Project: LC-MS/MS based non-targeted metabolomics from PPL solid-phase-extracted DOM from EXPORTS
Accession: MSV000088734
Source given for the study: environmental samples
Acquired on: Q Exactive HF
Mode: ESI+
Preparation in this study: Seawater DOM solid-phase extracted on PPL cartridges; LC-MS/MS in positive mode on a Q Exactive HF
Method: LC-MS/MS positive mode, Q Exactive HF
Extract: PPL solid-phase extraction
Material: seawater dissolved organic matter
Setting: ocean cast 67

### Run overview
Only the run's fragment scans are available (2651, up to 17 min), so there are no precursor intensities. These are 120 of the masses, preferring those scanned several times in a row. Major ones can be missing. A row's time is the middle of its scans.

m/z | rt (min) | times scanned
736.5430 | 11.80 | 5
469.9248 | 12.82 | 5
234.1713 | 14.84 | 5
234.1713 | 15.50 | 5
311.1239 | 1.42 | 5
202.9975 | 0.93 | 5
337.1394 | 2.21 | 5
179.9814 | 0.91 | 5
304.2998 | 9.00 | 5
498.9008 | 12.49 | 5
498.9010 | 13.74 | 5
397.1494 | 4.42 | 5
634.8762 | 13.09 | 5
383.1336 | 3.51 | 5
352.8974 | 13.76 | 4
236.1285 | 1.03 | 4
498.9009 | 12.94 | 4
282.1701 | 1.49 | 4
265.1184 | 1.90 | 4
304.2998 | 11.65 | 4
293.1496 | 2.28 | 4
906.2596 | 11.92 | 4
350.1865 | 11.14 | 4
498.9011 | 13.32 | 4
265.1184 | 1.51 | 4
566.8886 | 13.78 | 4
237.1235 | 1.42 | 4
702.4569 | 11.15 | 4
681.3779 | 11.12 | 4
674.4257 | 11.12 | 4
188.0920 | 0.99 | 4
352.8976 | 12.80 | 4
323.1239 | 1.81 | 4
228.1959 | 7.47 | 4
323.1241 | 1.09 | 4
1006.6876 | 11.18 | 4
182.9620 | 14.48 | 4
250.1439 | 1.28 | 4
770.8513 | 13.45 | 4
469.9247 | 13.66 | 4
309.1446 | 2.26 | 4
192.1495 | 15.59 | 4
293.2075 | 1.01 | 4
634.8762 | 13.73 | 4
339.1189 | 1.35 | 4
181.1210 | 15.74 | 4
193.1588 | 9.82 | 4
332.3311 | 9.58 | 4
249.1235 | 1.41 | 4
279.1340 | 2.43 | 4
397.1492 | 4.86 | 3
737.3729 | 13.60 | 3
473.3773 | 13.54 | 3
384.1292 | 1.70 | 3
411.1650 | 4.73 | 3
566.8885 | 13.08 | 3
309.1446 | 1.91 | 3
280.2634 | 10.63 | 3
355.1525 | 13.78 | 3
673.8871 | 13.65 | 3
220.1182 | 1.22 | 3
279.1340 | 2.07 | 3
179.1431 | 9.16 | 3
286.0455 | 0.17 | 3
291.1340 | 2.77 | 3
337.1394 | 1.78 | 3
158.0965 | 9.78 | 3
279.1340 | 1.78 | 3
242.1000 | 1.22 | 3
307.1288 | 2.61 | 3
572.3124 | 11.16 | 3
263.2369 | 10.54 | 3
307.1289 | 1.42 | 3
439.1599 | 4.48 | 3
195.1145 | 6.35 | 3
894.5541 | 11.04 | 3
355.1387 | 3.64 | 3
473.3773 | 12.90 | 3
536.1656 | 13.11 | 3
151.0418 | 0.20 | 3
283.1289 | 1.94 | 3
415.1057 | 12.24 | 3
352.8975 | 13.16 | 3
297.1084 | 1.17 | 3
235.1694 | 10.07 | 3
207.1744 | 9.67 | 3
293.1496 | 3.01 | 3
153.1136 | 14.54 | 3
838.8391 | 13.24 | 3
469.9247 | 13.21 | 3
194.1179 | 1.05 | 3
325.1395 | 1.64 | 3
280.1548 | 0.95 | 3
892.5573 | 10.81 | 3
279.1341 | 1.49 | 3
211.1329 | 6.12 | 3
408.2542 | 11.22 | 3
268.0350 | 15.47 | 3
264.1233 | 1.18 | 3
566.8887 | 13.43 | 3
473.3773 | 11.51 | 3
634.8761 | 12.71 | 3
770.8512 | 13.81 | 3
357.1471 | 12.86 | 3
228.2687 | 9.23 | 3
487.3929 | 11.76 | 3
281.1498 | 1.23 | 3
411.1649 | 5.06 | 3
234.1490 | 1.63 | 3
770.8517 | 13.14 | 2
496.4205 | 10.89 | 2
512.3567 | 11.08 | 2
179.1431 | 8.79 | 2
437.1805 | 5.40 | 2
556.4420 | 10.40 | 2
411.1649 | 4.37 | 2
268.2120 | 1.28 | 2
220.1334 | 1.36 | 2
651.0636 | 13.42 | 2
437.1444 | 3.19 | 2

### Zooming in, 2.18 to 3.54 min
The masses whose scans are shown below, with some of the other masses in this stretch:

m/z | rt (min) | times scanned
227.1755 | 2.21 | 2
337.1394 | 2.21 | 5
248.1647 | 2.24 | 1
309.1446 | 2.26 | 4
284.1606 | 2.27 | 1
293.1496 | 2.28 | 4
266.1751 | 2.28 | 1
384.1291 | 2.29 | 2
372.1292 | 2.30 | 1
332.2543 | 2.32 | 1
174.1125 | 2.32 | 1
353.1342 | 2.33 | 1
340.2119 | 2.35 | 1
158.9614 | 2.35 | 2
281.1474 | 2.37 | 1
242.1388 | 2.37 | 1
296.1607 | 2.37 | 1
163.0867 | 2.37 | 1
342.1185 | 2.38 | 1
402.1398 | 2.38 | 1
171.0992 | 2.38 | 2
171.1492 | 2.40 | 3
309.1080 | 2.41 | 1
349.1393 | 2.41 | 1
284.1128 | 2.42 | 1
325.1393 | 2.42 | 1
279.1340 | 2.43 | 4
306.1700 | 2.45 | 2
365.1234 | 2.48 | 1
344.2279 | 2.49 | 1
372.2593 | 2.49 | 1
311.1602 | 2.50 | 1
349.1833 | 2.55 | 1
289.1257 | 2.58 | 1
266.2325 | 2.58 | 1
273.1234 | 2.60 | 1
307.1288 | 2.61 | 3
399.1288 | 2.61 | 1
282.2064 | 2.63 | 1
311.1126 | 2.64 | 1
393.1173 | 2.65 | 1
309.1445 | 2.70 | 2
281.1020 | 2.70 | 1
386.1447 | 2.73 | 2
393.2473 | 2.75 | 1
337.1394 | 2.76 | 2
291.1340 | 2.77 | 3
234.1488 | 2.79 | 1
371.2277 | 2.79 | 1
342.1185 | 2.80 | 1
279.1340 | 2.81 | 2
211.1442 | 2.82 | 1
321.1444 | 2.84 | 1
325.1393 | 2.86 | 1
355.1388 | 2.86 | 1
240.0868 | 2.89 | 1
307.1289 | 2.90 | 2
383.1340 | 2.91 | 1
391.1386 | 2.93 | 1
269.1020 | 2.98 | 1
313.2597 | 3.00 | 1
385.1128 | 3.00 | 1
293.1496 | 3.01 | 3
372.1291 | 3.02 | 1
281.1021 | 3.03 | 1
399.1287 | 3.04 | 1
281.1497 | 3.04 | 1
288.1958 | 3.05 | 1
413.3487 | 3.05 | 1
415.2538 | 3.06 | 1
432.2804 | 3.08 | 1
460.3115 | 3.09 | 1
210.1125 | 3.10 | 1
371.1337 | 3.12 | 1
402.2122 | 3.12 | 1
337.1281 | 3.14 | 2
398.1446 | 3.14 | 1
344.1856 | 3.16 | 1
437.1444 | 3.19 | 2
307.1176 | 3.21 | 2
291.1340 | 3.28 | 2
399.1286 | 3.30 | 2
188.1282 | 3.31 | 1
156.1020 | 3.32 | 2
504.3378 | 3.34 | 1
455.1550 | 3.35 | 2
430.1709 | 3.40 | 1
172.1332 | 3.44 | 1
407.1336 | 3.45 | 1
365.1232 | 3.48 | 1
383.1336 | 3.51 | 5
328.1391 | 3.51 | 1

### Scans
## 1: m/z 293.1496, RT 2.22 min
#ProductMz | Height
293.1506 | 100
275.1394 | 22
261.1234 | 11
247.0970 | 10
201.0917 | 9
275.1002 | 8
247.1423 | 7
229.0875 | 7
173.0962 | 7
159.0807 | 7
Likely formula C15H20N2O4 ([M+H]+, ion C15H21N2O4+).
Peak assignments: m/z 159.0807 C11H11O+ | m/z 173.0962 C12H13O+ | m/z 201.0917 C13H13O2+ | m/z 229.0875 C14H13O3+ | m/z 247.0970 C14H15O4+ | m/z 261.1234 C14H17N2O3+ | m/z 275.1394 C15H19N2O3+ | m/z 293.1506 C15H21N2O4+ precursor

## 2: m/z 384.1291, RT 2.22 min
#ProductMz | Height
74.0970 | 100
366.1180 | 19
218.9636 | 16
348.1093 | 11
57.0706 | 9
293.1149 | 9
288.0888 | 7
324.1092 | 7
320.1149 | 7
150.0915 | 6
Tentative composition C17H22NO9+. A better scan would help confirm this.
Peak assignments: m/z 57.0706 C4H9+ | m/z 74.0970 C4H12N+ | m/z 150.0915 C9H12NO+ | m/z 324.1092 C15H18NO7+ | m/z 348.1093 C17H18NO7+

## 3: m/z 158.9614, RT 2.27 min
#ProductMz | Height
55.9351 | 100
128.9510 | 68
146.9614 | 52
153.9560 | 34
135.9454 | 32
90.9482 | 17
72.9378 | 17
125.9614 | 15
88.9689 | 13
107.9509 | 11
Reads as salt cluster ion.

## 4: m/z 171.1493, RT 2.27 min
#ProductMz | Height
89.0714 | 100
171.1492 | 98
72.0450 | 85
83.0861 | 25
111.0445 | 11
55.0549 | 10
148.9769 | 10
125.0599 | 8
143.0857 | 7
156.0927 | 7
Tentatively 3-Cyclohexyl-1,1-dimethylurea, CN(C)C(=O)NC1CCCCC1 (C9H18N2O, [M+H]+).
Peak assignments: m/z 55.0549 C4H7+ | m/z 72.0450 C3H6NO+ | m/z 83.0861 C6H11+ | m/z 89.0714 C3H9N2O+ | m/z 171.1492 C9H19N2O+ precursor
Structure candidates for C9H18N2O [M+H]+, most likely first: 0.55 3-Cyclohexyl-1,1-dimethylurea, CN(C)C(=O)NC1CCCCC1 | 0.45 something else

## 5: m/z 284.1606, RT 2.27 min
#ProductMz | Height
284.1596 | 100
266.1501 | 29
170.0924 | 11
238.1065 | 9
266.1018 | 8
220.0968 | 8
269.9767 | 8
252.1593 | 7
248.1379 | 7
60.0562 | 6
Tentative composition C13H22N3O4+. Another ion of the same compound would help confirm this.
Peak assignments: m/z 170.0924 C7H12N3O2+ | m/z 220.0968 C12H14NO3+ | m/z 266.1501 C13H20N3O3+ | m/z 284.1596 C13H22N3O4+ precursor

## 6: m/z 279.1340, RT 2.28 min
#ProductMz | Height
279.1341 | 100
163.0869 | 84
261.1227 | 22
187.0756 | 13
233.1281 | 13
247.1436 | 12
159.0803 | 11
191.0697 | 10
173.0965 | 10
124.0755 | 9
Tentative composition C14H19N2O4+.
Peak assignments: m/z 124.0755 C7H10NO+ | m/z 159.0803 C11H11O+ | m/z 163.0869 C9H11N2O+ | m/z 173.0965 C12H13O+ | m/z 187.0756 C12H11O2+ | m/z 279.1341 C14H19N2O4+ precursor

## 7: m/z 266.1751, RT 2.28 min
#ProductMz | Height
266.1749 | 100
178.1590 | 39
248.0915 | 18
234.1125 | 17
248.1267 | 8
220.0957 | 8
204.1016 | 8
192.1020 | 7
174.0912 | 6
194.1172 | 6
Ion formula C15H24NO3+; adduct and structure open.

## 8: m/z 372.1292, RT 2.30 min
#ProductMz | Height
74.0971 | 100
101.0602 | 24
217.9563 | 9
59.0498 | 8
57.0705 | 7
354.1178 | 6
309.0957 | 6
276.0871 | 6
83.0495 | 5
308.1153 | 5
Tentative composition C16H22NO9+.
Peak assignments: m/z 57.0705 C4H9+ | m/z 59.0498 C3H7O+ | m/z 74.0971 C4H12N+ | m/z 83.0495 C5H7O+ | m/z 101.0602 C5H9O2+ | m/z 276.0871 C14H14NO5+

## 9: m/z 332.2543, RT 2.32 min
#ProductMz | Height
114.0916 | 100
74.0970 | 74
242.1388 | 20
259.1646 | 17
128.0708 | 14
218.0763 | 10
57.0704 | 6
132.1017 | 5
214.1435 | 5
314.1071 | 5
Tentative composition C16H34N3O4+.
Peak assignments: m/z 57.0704 C4H9+ | m/z 74.0970 C4H12N+ | m/z 114.0916 C6H12NO+ | m/z 128.0708 C6H10NO2+ | m/z 132.1017 C6H14NO2+ | m/z 214.1435 C11H20NO3+

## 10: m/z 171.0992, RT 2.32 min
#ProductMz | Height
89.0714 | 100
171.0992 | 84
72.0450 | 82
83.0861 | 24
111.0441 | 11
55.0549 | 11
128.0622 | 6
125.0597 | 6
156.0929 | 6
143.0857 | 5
Small ions: 125.0597 C7H9O2+, 111.0441 C6H7O2+. No confident formula. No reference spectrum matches.

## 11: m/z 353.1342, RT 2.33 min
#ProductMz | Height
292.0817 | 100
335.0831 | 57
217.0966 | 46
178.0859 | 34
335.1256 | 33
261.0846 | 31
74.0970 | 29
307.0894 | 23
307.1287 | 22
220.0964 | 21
Tentative composition C16H21N2O7+. A better scan would help confirm this.
Peak assignments: m/z 74.0970 C4H12N+ | m/z 178.0859 C10H12NO2+ | m/z 261.0846 C10H15NO7+• | m/z 292.0817 C14H14NO6+ | m/z 335.1256 C16H19N2O6+

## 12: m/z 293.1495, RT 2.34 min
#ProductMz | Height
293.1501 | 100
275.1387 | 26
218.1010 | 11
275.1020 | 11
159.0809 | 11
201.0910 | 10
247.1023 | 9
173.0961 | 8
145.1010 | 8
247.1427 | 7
Likely formula C15H20N2O4 ([M+H]+, ion C15H21N2O4+).
Peak assignments: m/z 145.1010 C11H13+ | m/z 159.0809 C11H11O+ | m/z 173.0961 C12H13O+ | m/z 201.0910 C13H13O2+ | m/z 293.1501 C15H21N2O4+ precursor

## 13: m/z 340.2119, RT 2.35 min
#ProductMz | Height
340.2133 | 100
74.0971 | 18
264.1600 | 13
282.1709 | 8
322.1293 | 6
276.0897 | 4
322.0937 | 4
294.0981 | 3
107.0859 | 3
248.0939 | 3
Tentative composition C18H30NO5+.
Peak assignments: m/z 74.0971 C4H12N+ | m/z 107.0859 C8H11+ | m/z 264.1600 C15H22NO3+ | m/z 282.1709 C15H24NO4+ | m/z 340.2133 C18H30NO5+ precursor

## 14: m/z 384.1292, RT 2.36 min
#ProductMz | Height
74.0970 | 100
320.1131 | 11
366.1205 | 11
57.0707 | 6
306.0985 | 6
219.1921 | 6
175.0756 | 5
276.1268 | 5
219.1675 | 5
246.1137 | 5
Likely formula C17H21NO9 ([M+H]+, ion C17H22NO9+). A better scan would help confirm this.
Peak assignments: m/z 57.0707 C4H9+ | m/z 74.0970 C4H12N+ | m/z 175.0756 C11H11O2+ | m/z 246.1137 C14H16NO3+ | m/z 306.0985 C15H16NO6+ | m/z 320.1131 C16H18NO6+

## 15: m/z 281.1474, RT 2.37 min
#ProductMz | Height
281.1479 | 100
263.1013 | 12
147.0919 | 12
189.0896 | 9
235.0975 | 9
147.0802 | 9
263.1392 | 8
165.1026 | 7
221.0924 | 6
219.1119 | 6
Likely formula C12H22N2O4 ([M+Na]+, ion C12H22N2NaO4+). A better scan would help confirm this.
Peak assignments: m/z 147.0802 C10H11O+ | m/z 147.0919 C9H11N2+ | m/z 165.1026 C9H13N2O+ | m/z 189.0896 C10H14NaO2+ | m/z 219.1119 C10H16N2NaO2+ | m/z 281.1479 C12H22N2NaO4+ precursor

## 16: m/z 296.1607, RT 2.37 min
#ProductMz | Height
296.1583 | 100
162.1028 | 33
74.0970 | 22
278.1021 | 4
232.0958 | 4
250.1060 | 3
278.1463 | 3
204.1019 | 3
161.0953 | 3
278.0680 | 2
Ranked ion formulas (unconfirmed): C14H22N3O4+, score 0.94. The first would be C14H21N3O4 as [M+H]+. Assuming C14H22N3O4+: fragment formulas: 204.1019 C12H14NO2+, 162.1028 C9H12N3+, 74.0970 C4H12N+. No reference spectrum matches.

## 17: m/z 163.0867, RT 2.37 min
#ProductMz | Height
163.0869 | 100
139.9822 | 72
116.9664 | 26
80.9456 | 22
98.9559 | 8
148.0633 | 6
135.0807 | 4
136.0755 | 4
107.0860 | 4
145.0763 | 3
Tentative composition C9H11N2O+. Much of the strong signal is not assigned to this ion.

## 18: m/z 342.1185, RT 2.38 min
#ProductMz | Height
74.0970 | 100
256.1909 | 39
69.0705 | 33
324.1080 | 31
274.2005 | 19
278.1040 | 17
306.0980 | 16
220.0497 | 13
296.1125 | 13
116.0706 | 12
Likely formula C15H19NO8 ([M+H]+, ion C15H20NO8+).
Peak assignments: m/z 69.0705 C5H9+ | m/z 74.0970 C4H12N+ | m/z 116.0706 C5H10NO2+ | m/z 278.1040 C14H16NO5+ | m/z 306.0980 C15H16NO6+ | m/z 324.1080 C15H18NO7+
Structure candidates for C15H19NO8 [M+H]+, most likely first: 0.10 O=C(O)CCCC(NC(Cc1ccc(O)c(O)c1)C(=O)O)C(=O)O | 0.90 something else

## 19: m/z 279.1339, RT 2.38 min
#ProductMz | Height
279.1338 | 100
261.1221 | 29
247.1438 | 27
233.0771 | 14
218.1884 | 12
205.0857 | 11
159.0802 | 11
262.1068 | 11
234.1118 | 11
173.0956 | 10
Tentative composition C14H19N2O4+. A better scan would help confirm this.

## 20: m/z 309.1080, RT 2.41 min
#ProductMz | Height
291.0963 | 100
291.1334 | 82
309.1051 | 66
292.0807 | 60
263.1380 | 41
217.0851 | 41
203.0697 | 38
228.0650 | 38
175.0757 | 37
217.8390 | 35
Tentative composition C14H17N2O6+.

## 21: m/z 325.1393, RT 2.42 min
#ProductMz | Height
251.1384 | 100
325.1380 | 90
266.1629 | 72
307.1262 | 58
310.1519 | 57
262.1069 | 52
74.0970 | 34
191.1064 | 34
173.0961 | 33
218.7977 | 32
Tentative composition C15H21N2O6+.
Peak assignments: m/z 74.0970 C4H12N+ | m/z 173.0961 C12H13O+ | m/z 191.1064 C12H15O2+ | m/z 325.1380 C15H21N2O6+ precursor

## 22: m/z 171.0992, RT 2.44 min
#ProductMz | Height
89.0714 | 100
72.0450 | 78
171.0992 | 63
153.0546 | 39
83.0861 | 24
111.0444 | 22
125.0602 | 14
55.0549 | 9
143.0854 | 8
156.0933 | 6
Small ions: 125.0602 C7H9O2+, 111.0444 C6H7O2+. No confident formula. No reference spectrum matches.

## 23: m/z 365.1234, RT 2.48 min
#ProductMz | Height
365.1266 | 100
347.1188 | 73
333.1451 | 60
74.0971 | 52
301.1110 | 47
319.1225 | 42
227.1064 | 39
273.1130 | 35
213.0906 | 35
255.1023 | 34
Small ions: 74.0971 C4H12N+. No confident formula. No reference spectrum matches.

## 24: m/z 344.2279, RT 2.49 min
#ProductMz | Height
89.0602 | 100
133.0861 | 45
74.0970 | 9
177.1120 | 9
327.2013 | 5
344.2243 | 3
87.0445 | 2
[M+NH4]+ of C14H30O8: heptaethylene glycol, OCCOCCOCCOCCOCCOCCOCCO. Likely class: Organooxygen compounds.
Peak assignments: m/z 89.0602 C4H9O2+ (*CCOCCO) | m/z 133.0861 C6H13O3+ (*CCOCCOCCO) | m/z 177.1120 C8H17O4+ (*CCOCCOCCOCCO) | m/z 327.2013 C14H31O8+
Structure candidates for C14H30O8 [M+NH4]+, most likely first: 0.95 heptaethylene glycol, OCCOCCOCCOCCOCCOCCOCCO | 0.05 something else

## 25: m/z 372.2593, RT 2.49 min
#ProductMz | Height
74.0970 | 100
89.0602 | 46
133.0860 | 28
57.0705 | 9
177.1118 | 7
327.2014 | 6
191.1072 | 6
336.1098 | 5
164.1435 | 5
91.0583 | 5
Tentative composition C16H38NO8+.
Peak assignments: m/z 57.0705 C4H9+ | m/z 89.0602 C4H9O2+ | m/z 133.0860 C6H13O3+ | m/z 164.1435 C11H18N+ | m/z 177.1118 C8H17O4+ | m/z 191.1072 C12H15O2+ | m/z 327.2014 C14H31O8+

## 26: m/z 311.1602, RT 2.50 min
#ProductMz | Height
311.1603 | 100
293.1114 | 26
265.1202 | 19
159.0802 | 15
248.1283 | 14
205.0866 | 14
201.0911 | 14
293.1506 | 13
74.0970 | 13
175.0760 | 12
Tentative composition C15H23N2O5+. Another ion of the same compound would help confirm this.
Peak assignments: m/z 74.0970 C4H12N+ | m/z 159.0802 C11H11O+ | m/z 175.0760 C11H11O2+ | m/z 201.0911 C13H13O2+ | m/z 205.0866 C12H13O3+ | m/z 248.1283 C14H18NO3+ | m/z 293.1506 C15H21N2O4+ | m/z 311.1603 C15H23N2O5+ precursor

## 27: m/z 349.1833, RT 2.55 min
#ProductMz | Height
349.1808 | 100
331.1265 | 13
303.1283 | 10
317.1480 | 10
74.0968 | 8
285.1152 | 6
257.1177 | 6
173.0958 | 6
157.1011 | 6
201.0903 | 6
Comes out with scan 24, and together they fit one molecule, C14H30O8, as [M+NH4]+ there and [M+Na]+ here. Without that clue: Small ions: 74.0968 C4H12N+. No confident formula. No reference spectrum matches.

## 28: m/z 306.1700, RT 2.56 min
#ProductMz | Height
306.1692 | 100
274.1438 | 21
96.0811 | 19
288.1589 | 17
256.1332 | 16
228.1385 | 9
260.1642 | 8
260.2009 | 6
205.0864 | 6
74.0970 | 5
Likely formula C17H23NO4 ([M+H]+, ion C17H24NO4+).
Peak assignments: m/z 74.0970 C4H12N+ | m/z 96.0811 C6H10N+ | m/z 205.0864 C12H13O3+ | m/z 228.1385 C15H18NO+ | m/z 256.1332 C16H18NO2+ | m/z 274.1438 C16H20NO3+ | m/z 306.1692 C17H24NO4+ precursor

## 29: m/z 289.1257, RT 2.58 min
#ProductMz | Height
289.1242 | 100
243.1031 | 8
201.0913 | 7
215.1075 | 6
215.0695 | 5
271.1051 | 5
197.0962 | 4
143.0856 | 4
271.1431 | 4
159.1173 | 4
Small ions: 159.1173 C12H15+, 143.0856 C11H11+. No confident formula. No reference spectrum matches.

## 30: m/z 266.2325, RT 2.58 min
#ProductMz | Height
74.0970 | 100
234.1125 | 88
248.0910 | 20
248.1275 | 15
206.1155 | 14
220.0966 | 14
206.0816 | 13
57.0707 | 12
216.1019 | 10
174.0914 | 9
Tentative composition C13H32NO4+. This spectrum alone may not be enough to confirm it.

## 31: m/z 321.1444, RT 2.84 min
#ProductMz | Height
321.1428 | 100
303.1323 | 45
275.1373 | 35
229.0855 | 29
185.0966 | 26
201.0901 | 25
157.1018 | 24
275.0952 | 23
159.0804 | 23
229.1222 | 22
Small ions: 157.1018 C12H13+. No confident formula. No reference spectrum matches.

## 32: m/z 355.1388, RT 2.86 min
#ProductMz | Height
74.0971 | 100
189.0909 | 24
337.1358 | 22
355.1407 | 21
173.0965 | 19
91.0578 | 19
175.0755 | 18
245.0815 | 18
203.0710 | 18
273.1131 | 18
Likely formula C17H22O8 ([M+H]+, ion C17H23O8+).
Peak assignments: m/z 173.0965 C12H13O+ | m/z 175.0755 C11H11O2+ | m/z 189.0909 C12H13O2+ | m/z 203.0710 C12H11O3+ | m/z 245.0815 C14H13O4+ | m/z 273.1131 C16H17O4+ | m/z 355.1407 C17H23O8+ precursor

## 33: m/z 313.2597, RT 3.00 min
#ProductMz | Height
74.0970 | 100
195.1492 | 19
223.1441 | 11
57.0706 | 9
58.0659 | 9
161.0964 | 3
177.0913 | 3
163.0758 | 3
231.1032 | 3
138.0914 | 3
Small ions: 74.0970 C4H12N+. Ranked ion formulas (unconfirmed): C16H33N4O2+, score 0.27. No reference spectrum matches.

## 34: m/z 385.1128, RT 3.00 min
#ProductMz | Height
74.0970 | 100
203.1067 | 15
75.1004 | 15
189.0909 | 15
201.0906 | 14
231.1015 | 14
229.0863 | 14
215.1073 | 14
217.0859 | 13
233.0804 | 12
Tentative composition C17H21O10+.

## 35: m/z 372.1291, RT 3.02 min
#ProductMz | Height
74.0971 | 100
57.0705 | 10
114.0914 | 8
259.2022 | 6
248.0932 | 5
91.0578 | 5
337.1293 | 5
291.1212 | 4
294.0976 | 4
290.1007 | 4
Ranked ion formulas (unconfirmed): C16H22NO9+, score 0.71. Assuming C16H22NO9+: peaks explained: 294.0976 C14H16NO6+, 248.0932 C13H14NO4+, 57.0705 C4H9+. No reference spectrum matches.

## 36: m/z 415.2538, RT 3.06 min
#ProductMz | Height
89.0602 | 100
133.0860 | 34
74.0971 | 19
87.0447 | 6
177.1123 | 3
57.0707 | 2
[M+H]+ of C18H38O10, probably Nonaethylene glycol, OCCOCCOCCOCCOCCOCCOCCOCCOCCO.
Peak assignments: m/z 87.0447 C4H7O2+ | m/z 89.0602 C4H9O2+ (*CCOCCO) | m/z 133.0860 C6H13O3+ (*CCOCCOCCO)
Structure candidates for C18H38O10 [M+H]+, most likely first: 0.90 Nonaethylene glycol, OCCOCCOCCOCCOCCOCCOCCOCCOCCO | 0.10 something else

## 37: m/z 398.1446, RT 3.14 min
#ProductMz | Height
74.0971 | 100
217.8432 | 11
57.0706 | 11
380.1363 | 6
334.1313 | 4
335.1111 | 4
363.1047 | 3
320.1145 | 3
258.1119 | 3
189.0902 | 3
Tentative composition C18H24NO9+. A better scan would help confirm this.
Peak assignments: m/z 57.0706 C4H9+ | m/z 74.0971 C4H12N+

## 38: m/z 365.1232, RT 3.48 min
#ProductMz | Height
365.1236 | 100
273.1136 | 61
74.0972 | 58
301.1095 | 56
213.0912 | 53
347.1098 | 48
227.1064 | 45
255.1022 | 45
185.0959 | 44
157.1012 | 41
Ion formula C18H21O8+; adduct and structure open.
Peak assignments: m/z 157.1012 C12H13+ | m/z 185.0959 C13H13O+ | m/z 213.0912 C14H13O2+ | m/z 227.1064 C15H15O2+ | m/z 255.1022 C16H15O3+ | m/z 273.1136 C16H17O4+ | m/z 365.1236 C18H21O8+ precursor

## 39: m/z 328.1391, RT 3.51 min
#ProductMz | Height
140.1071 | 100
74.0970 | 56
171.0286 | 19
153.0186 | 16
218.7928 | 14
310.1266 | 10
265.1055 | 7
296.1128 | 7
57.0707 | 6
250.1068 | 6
Ion formula C15H22NO7+; adduct and structure open.
Peak assignments: m/z 57.0707 C4H9+ | m/z 74.0970 C4H12N+ | m/z 140.1071 C8H14NO+ | m/z 153.0186 C7H5O4+ | m/z 171.0286 C7H7O5+ | m/z 296.1128 C14H18NO6+

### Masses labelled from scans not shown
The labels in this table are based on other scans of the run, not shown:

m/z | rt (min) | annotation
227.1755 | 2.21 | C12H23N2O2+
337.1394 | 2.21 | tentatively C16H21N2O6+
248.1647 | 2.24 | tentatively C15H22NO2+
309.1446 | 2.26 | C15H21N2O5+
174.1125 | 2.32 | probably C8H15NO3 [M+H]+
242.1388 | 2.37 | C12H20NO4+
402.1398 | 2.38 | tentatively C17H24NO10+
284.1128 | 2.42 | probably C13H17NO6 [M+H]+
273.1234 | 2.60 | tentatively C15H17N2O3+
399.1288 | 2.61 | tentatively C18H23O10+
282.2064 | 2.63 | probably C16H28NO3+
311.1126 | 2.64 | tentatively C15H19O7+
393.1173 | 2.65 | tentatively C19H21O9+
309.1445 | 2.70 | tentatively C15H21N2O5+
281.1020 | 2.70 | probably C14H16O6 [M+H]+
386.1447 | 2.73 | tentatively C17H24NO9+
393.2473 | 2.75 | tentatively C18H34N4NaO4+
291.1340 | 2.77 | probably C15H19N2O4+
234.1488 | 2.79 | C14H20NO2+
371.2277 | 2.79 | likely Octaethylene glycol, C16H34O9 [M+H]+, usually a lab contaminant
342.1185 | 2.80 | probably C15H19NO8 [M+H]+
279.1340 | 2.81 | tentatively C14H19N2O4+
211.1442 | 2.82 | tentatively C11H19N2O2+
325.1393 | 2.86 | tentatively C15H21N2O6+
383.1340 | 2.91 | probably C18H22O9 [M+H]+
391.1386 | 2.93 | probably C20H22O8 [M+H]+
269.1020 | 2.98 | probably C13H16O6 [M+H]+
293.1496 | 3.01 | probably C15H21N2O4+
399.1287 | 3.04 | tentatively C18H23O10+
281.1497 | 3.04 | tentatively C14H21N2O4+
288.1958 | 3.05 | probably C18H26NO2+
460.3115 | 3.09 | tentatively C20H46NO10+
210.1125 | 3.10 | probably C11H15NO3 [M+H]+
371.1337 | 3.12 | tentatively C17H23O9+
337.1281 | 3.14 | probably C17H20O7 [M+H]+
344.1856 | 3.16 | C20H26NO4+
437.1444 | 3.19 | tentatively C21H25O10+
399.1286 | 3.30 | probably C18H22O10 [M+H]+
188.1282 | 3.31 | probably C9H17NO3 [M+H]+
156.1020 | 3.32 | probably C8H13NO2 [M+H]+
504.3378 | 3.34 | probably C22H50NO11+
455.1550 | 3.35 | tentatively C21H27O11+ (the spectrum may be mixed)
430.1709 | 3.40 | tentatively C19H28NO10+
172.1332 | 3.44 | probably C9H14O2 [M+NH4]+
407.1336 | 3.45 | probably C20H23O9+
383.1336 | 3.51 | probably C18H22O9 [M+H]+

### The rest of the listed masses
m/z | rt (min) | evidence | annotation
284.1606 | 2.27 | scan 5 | tentatively C13H22N3O4+
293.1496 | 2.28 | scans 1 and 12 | probably C15H20N2O4 [M+H]+
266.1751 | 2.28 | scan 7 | probably C15H24NO3+
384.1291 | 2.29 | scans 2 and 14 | probably C17H21NO9 [M+H]+
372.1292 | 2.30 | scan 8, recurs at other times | tentatively C16H22NO9+ (perhaps background, or a peak's tail)
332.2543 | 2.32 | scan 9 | tentatively C16H34N3O4+
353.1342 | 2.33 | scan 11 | tentatively C16H21N2O7+
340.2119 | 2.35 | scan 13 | tentatively C18H30NO5+
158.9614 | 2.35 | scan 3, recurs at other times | probably a salt cluster ion (perhaps background, or a peak's tail)
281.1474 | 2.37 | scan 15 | probably C12H22N2O4 [M+Na]+
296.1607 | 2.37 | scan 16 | unknown
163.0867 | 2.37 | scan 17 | tentatively C9H11N2O+ (the spectrum may be mixed)
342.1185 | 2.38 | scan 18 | probably C15H19NO8 [M+H]+
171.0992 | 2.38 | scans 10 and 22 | unknown
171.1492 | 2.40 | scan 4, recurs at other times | tentatively 3-Cyclohexyl-1,1-dimethylurea, C9H18N2O [M+H]+ (perhaps background, or a peak's tail)
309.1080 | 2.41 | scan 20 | tentatively C14H17N2O6+
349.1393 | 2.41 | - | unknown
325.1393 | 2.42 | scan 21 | tentatively C15H21N2O6+
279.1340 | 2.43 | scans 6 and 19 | tentatively C14H19N2O4+
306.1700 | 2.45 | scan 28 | probably C17H23NO4 [M+H]+
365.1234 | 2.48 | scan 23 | unknown
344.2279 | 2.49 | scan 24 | heptaethylene glycol, C14H30O8 [M+NH4]+, usually a lab contaminant
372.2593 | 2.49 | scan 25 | tentatively C16H38NO8+
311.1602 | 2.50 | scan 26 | tentatively C15H23N2O5+
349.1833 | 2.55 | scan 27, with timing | probably [M+Na]+ of the molecule that gives 344.2279 (heptaethylene glycol), usually a lab contaminant
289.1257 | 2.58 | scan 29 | unknown
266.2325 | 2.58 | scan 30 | tentatively C13H32NO4+
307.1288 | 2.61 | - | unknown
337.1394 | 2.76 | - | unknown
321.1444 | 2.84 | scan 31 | unknown
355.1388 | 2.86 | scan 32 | probably C17H22O8 [M+H]+
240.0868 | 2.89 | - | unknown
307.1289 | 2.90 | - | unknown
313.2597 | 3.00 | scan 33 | unknown
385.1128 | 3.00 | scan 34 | tentatively C17H21O10+
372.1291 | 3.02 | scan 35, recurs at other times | unknown (perhaps background, or a peak's tail)
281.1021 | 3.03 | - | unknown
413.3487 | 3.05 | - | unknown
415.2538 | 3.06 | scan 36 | likely Nonaethylene glycol, C18H38O10 [M+H]+, usually a lab contaminant
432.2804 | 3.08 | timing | probably [M+NH4]+ of the molecule that gives 415.2538 (likely Nonaethylene glycol), usually a lab contaminant
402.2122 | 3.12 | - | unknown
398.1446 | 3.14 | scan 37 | tentatively C18H24NO9+
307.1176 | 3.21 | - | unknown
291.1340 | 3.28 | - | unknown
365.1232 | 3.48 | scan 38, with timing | probably [M+H-H2O]+ of the molecule that gives 383.1336 (C18H22O9)
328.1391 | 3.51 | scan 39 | C15H22NO7+

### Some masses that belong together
- At 2.49 min, 2 masses probably come from one molecule, heptaethylene glycol (C14H30O8), usually a lab contaminant: 344.2279 [M+NH4]+ and 349.1833 [M+Na]+.
- At 3.06 min, 2 masses probably come from one molecule, likely Nonaethylene glycol (C18H38O10), usually a lab contaminant: 415.2538 [M+H]+ and 432.2804 [M+NH4]+.
- At 3.51 min, 2 masses probably come from one molecule, C18H22O9: 383.1336 [M+H]+ and 365.1232 [M+H-H2O]+.